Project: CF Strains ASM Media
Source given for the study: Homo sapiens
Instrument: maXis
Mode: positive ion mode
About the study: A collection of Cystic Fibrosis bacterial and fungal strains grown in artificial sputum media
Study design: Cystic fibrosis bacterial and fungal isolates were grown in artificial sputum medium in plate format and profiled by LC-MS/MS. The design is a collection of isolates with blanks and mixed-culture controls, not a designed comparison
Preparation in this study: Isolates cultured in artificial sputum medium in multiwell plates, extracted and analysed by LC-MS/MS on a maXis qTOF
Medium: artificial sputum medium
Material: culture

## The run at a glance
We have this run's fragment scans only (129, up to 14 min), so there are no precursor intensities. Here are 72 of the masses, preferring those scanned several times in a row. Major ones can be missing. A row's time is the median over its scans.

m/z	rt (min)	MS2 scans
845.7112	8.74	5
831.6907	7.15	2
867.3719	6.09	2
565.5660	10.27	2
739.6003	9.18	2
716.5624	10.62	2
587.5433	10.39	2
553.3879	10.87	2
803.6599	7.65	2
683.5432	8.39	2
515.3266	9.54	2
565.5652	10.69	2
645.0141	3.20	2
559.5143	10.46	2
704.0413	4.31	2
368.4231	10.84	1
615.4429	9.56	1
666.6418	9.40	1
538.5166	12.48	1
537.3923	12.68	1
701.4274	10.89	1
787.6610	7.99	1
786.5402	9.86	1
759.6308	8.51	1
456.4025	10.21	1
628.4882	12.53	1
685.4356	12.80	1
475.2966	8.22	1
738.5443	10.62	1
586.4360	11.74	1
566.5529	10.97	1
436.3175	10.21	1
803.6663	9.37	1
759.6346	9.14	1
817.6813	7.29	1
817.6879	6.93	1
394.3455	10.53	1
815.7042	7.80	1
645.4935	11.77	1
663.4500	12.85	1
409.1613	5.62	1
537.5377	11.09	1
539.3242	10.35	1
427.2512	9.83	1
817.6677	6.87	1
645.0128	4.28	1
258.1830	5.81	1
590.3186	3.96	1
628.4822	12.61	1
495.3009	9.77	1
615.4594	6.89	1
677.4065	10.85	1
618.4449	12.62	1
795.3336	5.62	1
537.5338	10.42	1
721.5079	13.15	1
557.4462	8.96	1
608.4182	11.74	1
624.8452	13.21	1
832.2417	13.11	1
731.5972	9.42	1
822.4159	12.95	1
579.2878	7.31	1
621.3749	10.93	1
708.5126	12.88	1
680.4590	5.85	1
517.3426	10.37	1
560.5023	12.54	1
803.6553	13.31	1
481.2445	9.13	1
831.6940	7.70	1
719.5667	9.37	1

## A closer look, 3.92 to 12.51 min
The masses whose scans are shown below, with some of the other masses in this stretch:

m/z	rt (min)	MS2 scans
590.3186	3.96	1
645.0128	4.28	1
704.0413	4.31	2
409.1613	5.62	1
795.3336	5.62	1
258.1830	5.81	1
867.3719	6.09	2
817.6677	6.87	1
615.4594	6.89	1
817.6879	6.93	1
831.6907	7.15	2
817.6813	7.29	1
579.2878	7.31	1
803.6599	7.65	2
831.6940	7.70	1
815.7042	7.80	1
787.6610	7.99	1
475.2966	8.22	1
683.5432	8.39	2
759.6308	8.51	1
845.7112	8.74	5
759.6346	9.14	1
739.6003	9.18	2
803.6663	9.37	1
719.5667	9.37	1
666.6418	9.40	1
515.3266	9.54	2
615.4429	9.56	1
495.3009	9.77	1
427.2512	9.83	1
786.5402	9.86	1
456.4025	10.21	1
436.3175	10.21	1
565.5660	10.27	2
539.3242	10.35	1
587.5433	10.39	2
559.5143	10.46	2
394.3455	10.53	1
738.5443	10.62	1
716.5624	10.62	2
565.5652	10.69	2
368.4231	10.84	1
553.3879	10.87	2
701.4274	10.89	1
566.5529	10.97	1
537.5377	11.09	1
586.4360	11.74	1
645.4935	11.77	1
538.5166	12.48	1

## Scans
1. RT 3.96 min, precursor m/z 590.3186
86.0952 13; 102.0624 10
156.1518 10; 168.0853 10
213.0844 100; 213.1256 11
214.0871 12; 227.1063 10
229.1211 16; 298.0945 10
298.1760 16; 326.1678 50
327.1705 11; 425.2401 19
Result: Ion formula probably C29H44N5O8+.
Annotated peaks: 326.1678 = C10H24N5O7+ | 298.1760 = C14H24N3O4+ | 227.1063 = C15H15O2+ | 86.0952 = C5H12N+

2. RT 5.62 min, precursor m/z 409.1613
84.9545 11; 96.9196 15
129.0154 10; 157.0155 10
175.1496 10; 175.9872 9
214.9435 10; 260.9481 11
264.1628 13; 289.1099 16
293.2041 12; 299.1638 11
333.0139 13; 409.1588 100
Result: Ion formula probably C22H26NaO6+. This scan alone may not settle the call.

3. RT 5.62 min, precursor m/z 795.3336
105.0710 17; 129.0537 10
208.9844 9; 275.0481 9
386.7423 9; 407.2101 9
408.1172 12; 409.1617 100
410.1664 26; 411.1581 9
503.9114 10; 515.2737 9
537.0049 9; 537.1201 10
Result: Ion formula probably C44H52NaO12+. This ion alone may not settle the call.
Annotated peaks: 537.1201 = C29H22NaO9+ | 515.2737 = C31H40NaO5+ | 407.2101 = C22H31O7+ | 129.0537 = C6H9O3+ | 105.0710 = C8H9+

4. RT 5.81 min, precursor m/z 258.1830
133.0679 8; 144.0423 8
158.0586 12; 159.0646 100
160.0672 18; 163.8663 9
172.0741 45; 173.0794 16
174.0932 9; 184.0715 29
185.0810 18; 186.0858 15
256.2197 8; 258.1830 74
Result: The ion is C17H24NO+. This scan alone may not settle the call. Some main peaks are unassigned, so the spectrum may be mixed.

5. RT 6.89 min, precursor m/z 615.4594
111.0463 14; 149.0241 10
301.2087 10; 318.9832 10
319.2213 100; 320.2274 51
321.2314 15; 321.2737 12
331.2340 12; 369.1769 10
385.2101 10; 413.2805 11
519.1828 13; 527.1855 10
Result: The ion is C36H64NaO6+. This scan alone may not settle the call. Some main peaks are unassigned, so the spectrum may be mixed.

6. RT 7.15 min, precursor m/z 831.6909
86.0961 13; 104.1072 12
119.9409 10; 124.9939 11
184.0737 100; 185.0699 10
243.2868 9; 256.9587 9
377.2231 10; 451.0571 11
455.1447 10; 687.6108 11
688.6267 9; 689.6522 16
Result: Ion formula probably C47H96N2O7P+.
Annotated peaks: 688.6267 = C44H82NO4+ | 184.0737 = C5H15NO4P+ | 104.1072 = C5H14NO+ | 86.0961 = C5H12N+

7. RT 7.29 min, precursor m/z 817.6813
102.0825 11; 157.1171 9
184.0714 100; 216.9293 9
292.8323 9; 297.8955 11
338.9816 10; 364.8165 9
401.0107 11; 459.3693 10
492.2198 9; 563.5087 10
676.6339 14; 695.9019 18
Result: Ion formula probably C46H94N2O7P+.

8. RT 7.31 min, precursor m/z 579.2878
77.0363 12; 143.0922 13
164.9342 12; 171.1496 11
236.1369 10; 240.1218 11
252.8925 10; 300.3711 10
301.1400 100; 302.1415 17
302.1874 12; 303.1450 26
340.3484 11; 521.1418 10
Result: Ion formula probably C32H44NaO8+. This scan alone may not settle the call.
Annotated peaks: 301.1400 = C16H22NaO4+

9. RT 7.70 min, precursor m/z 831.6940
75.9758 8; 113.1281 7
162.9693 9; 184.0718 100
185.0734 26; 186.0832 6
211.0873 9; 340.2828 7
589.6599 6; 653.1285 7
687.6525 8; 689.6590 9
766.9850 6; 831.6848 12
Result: Ion formula probably C47H96N2O7P+.
Annotated peaks: 589.6599 = C42H85+ | 340.2828 = C20H38NO3+

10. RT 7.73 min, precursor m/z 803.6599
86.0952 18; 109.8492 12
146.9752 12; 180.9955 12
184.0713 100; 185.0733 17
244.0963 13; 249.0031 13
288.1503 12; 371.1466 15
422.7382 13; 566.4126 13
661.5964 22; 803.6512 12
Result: Ion formula probably C45H92N2O7P+. This scan alone may not settle the call.

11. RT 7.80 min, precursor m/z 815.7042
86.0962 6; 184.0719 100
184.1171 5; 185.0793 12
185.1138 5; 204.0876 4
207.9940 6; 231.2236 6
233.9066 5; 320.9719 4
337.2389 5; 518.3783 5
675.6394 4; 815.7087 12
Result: Lipid: SM 42:1;O2 (C47H95N2O6P, [M+H]+). Only the total of carbons and double bonds is known.
Annotated peaks: 815.7087 = C47H96N2O6P+ (precursor) | 184.0719 = C5H15NO4P+ | 86.0962 = C5H12N+

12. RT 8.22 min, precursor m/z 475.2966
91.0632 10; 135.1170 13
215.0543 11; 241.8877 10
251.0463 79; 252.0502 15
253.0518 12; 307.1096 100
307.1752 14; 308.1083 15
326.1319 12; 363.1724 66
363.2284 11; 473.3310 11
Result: Likely formula C28H43O4P ([M+H]+, ion C28H44O4P+). Likely class: Organic phosphoric acids and derivatives.
Ranked candidates for C28H43O4P [M+H]+: 38% CC(C)(C)CC(C)(C)c1ccc(OP(=O)(O)Oc2ccc(C(C)(C)CC(C)(C)C)cc2)cc1 | 9% bis(2,4-ditert-butylphenyl) hydrogen phosphate, CC(C)(C)c1ccc(OP(=O)(O)Oc2ccc(C(C)(C)C)cc2C(C)(C)C)c(C(C)(C)C)c1 | 7% bis(4-tert-butylphenyl) 2-ethylhexyl phosphate, CCCCC(CC)COP(=O)(Oc1ccc(C(C)(C)C)cc1)Oc1ccc(C(C)(C)C)cc1 | 4% bis(4-octylphenyl) hydrogen phosphate, CCCCCCCCc1ccc(OP(=O)(O)Oc2ccc(CCCCCCCC)cc2)cc1 | 42% other
Annotated peaks: 363.1724 = C20H28O4P+ | 307.1096 = C16H20O4P+ | 251.0463 = C12H12O4P+ | 135.1170 = C10H15+

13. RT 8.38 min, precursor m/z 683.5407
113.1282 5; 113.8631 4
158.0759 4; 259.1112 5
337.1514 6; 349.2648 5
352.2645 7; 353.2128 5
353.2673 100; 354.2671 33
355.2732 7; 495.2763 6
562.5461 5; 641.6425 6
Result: The ion is C38H76NaO8+. This scan alone may not settle the call.

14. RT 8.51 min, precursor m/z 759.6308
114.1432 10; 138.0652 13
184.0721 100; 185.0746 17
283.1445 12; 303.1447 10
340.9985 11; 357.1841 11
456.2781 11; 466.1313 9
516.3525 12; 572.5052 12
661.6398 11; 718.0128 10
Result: A weak lead: SM 38:1;O2, C43H87N2O6P, [M+H]+. This scan alone may not settle the call.
Annotated peaks: 661.6398 = C39H86N2O3P+ | 303.1447 = C13H24N2O4P+ | 184.0721 = C5H15NO4P+

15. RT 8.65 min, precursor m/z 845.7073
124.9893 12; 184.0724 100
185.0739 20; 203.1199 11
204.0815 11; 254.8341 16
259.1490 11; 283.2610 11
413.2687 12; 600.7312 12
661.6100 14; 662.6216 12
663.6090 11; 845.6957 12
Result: A weak lead: PC O-40:2, C48H94NO7P, [M+NH4]+. This scan alone may not settle the call.
Annotated peaks: 283.2610 = C18H35O2+ | 259.1490 = C20H19+ | 204.0815 = C15H10N+ | 184.0724 = C5H15NO4P+

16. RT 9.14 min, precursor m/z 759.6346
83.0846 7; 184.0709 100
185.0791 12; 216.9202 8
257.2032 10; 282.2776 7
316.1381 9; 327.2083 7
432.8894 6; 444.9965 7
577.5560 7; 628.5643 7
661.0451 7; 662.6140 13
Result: Ion formula probably C43H88N2O6P+. Some main peaks are unassigned, so the spectrum may be mixed.

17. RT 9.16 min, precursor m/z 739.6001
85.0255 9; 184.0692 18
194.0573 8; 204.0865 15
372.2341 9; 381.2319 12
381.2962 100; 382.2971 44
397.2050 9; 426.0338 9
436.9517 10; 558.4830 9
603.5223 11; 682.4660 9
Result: Ion formula probably C42H84NaO8+. This scan alone may not settle the call.
Annotated peaks: 603.5223 = C35H71O7+ | 381.2962 = C21H42NaO4+ | 85.0255 = C2H6NaO2+

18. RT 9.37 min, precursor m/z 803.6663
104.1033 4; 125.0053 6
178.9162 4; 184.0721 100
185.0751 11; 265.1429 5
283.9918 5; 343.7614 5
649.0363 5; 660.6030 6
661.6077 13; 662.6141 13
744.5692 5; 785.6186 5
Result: Likely formula C45H91N2O7P ([M+H]+, ion C45H92N2O7P+).
Annotated peaks: 660.6030 = C39H83NO4P+ | 265.1429 = C15H21O4+ | 184.0721 = C5H15NO4P+

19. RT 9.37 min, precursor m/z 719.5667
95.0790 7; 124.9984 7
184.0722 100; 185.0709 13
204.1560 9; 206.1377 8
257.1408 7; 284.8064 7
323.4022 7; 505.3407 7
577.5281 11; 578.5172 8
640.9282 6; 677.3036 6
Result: Ion formula probably C39H80N2O7P+.
Annotated peaks: 578.5172 = C36H68NO4+ | 505.3407 = C25H50N2O6P+ | 206.1377 = C9H20NO4+ | 185.0709 = C11H9N2O+ | 184.0722 = C5H15NO4P+ | 124.9984 = C4HN2O3+

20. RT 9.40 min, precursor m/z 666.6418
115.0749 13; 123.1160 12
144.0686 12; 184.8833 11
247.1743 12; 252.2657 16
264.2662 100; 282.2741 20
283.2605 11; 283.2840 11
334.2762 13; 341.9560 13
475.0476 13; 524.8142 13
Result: Ion formula probably C42H84NO4+. Some main peaks are unassigned, so the spectrum may be mixed.

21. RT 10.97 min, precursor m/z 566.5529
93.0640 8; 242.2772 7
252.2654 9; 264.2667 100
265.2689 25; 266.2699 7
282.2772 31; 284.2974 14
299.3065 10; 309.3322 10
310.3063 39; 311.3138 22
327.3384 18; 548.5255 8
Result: [M+H]+ of Cer 18:1;O2/18:0, C36H71NO3 (rule-based lipid annotation).
Annotated peaks: 282.2772 = C18H36NO+ | 264.2667 = C18H34N+

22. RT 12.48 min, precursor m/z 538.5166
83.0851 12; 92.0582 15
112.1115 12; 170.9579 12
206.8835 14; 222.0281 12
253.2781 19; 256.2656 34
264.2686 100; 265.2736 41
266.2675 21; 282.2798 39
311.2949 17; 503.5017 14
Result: The fragments point to ceramide: Cer 18:1;O2/16:0, C34H67NO3, [M+H]+. Double-bond positions are not determined.
Annotated peaks: 311.2949 = C20H39O2+ | 282.2798 = C18H36NO+ | 264.2686 = C18H34N+ | 256.2656 = C16H34NO+ | 112.1115 = C7H14N+ | 83.0851 = C6H11+

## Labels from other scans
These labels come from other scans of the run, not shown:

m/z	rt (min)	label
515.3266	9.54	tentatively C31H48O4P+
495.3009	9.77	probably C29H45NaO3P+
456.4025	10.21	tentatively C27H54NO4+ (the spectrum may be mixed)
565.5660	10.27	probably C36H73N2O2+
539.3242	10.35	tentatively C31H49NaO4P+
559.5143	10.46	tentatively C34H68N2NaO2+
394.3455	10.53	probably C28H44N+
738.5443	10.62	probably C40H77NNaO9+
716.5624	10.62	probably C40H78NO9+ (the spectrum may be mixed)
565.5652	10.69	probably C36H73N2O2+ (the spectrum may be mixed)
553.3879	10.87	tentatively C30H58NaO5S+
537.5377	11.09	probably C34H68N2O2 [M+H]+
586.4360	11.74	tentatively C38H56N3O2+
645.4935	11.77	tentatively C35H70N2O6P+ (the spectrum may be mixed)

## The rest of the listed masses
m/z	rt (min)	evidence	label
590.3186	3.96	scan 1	tentatively C29H44N5O8+
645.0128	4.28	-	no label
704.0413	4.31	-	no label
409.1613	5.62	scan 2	tentatively C22H26NaO6+
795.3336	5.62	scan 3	tentatively C44H52NaO12+
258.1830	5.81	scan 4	probably C17H24NO+ (the spectrum may be mixed)
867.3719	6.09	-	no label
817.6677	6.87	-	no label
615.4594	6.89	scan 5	probably C36H64NaO6+ (the spectrum may be mixed)
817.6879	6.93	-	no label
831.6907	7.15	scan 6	tentatively C47H96N2O7P+
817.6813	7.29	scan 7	tentatively C46H94N2O7P+
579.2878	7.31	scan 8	tentatively C32H44NaO8+
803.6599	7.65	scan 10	tentatively C45H92N2O7P+
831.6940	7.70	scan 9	tentatively C47H96N2O7P+
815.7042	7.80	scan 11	SM 42:1;O2, C47H95N2O6P [M+H]+
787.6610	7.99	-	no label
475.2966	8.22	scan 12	probably C28H43O4P [M+H]+
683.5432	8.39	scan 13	probably C38H76NaO8+
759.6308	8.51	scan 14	tentatively SM 38:1;O2, C43H87N2O6P [M+H]+
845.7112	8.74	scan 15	tentatively PC O-40:2, C48H94NO7P [M+NH4]+
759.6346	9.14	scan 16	tentatively C43H88N2O6P+ (the spectrum may be mixed)
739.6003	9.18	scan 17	tentatively C42H84NaO8+
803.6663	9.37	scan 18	probably C45H91N2O7P [M+H]+
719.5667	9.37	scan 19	tentatively C39H80N2O7P+
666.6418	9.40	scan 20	tentatively C42H84NO4+ (the spectrum may be mixed)
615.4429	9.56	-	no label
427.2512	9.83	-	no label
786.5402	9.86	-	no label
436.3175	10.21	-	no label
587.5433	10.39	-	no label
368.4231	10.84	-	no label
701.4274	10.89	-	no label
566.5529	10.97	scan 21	Cer 18:1;O2/18:0, C36H71NO3 [M+H]+
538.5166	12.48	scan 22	Cer 18:1;O2/16:0, C34H67NO3 [M+H]+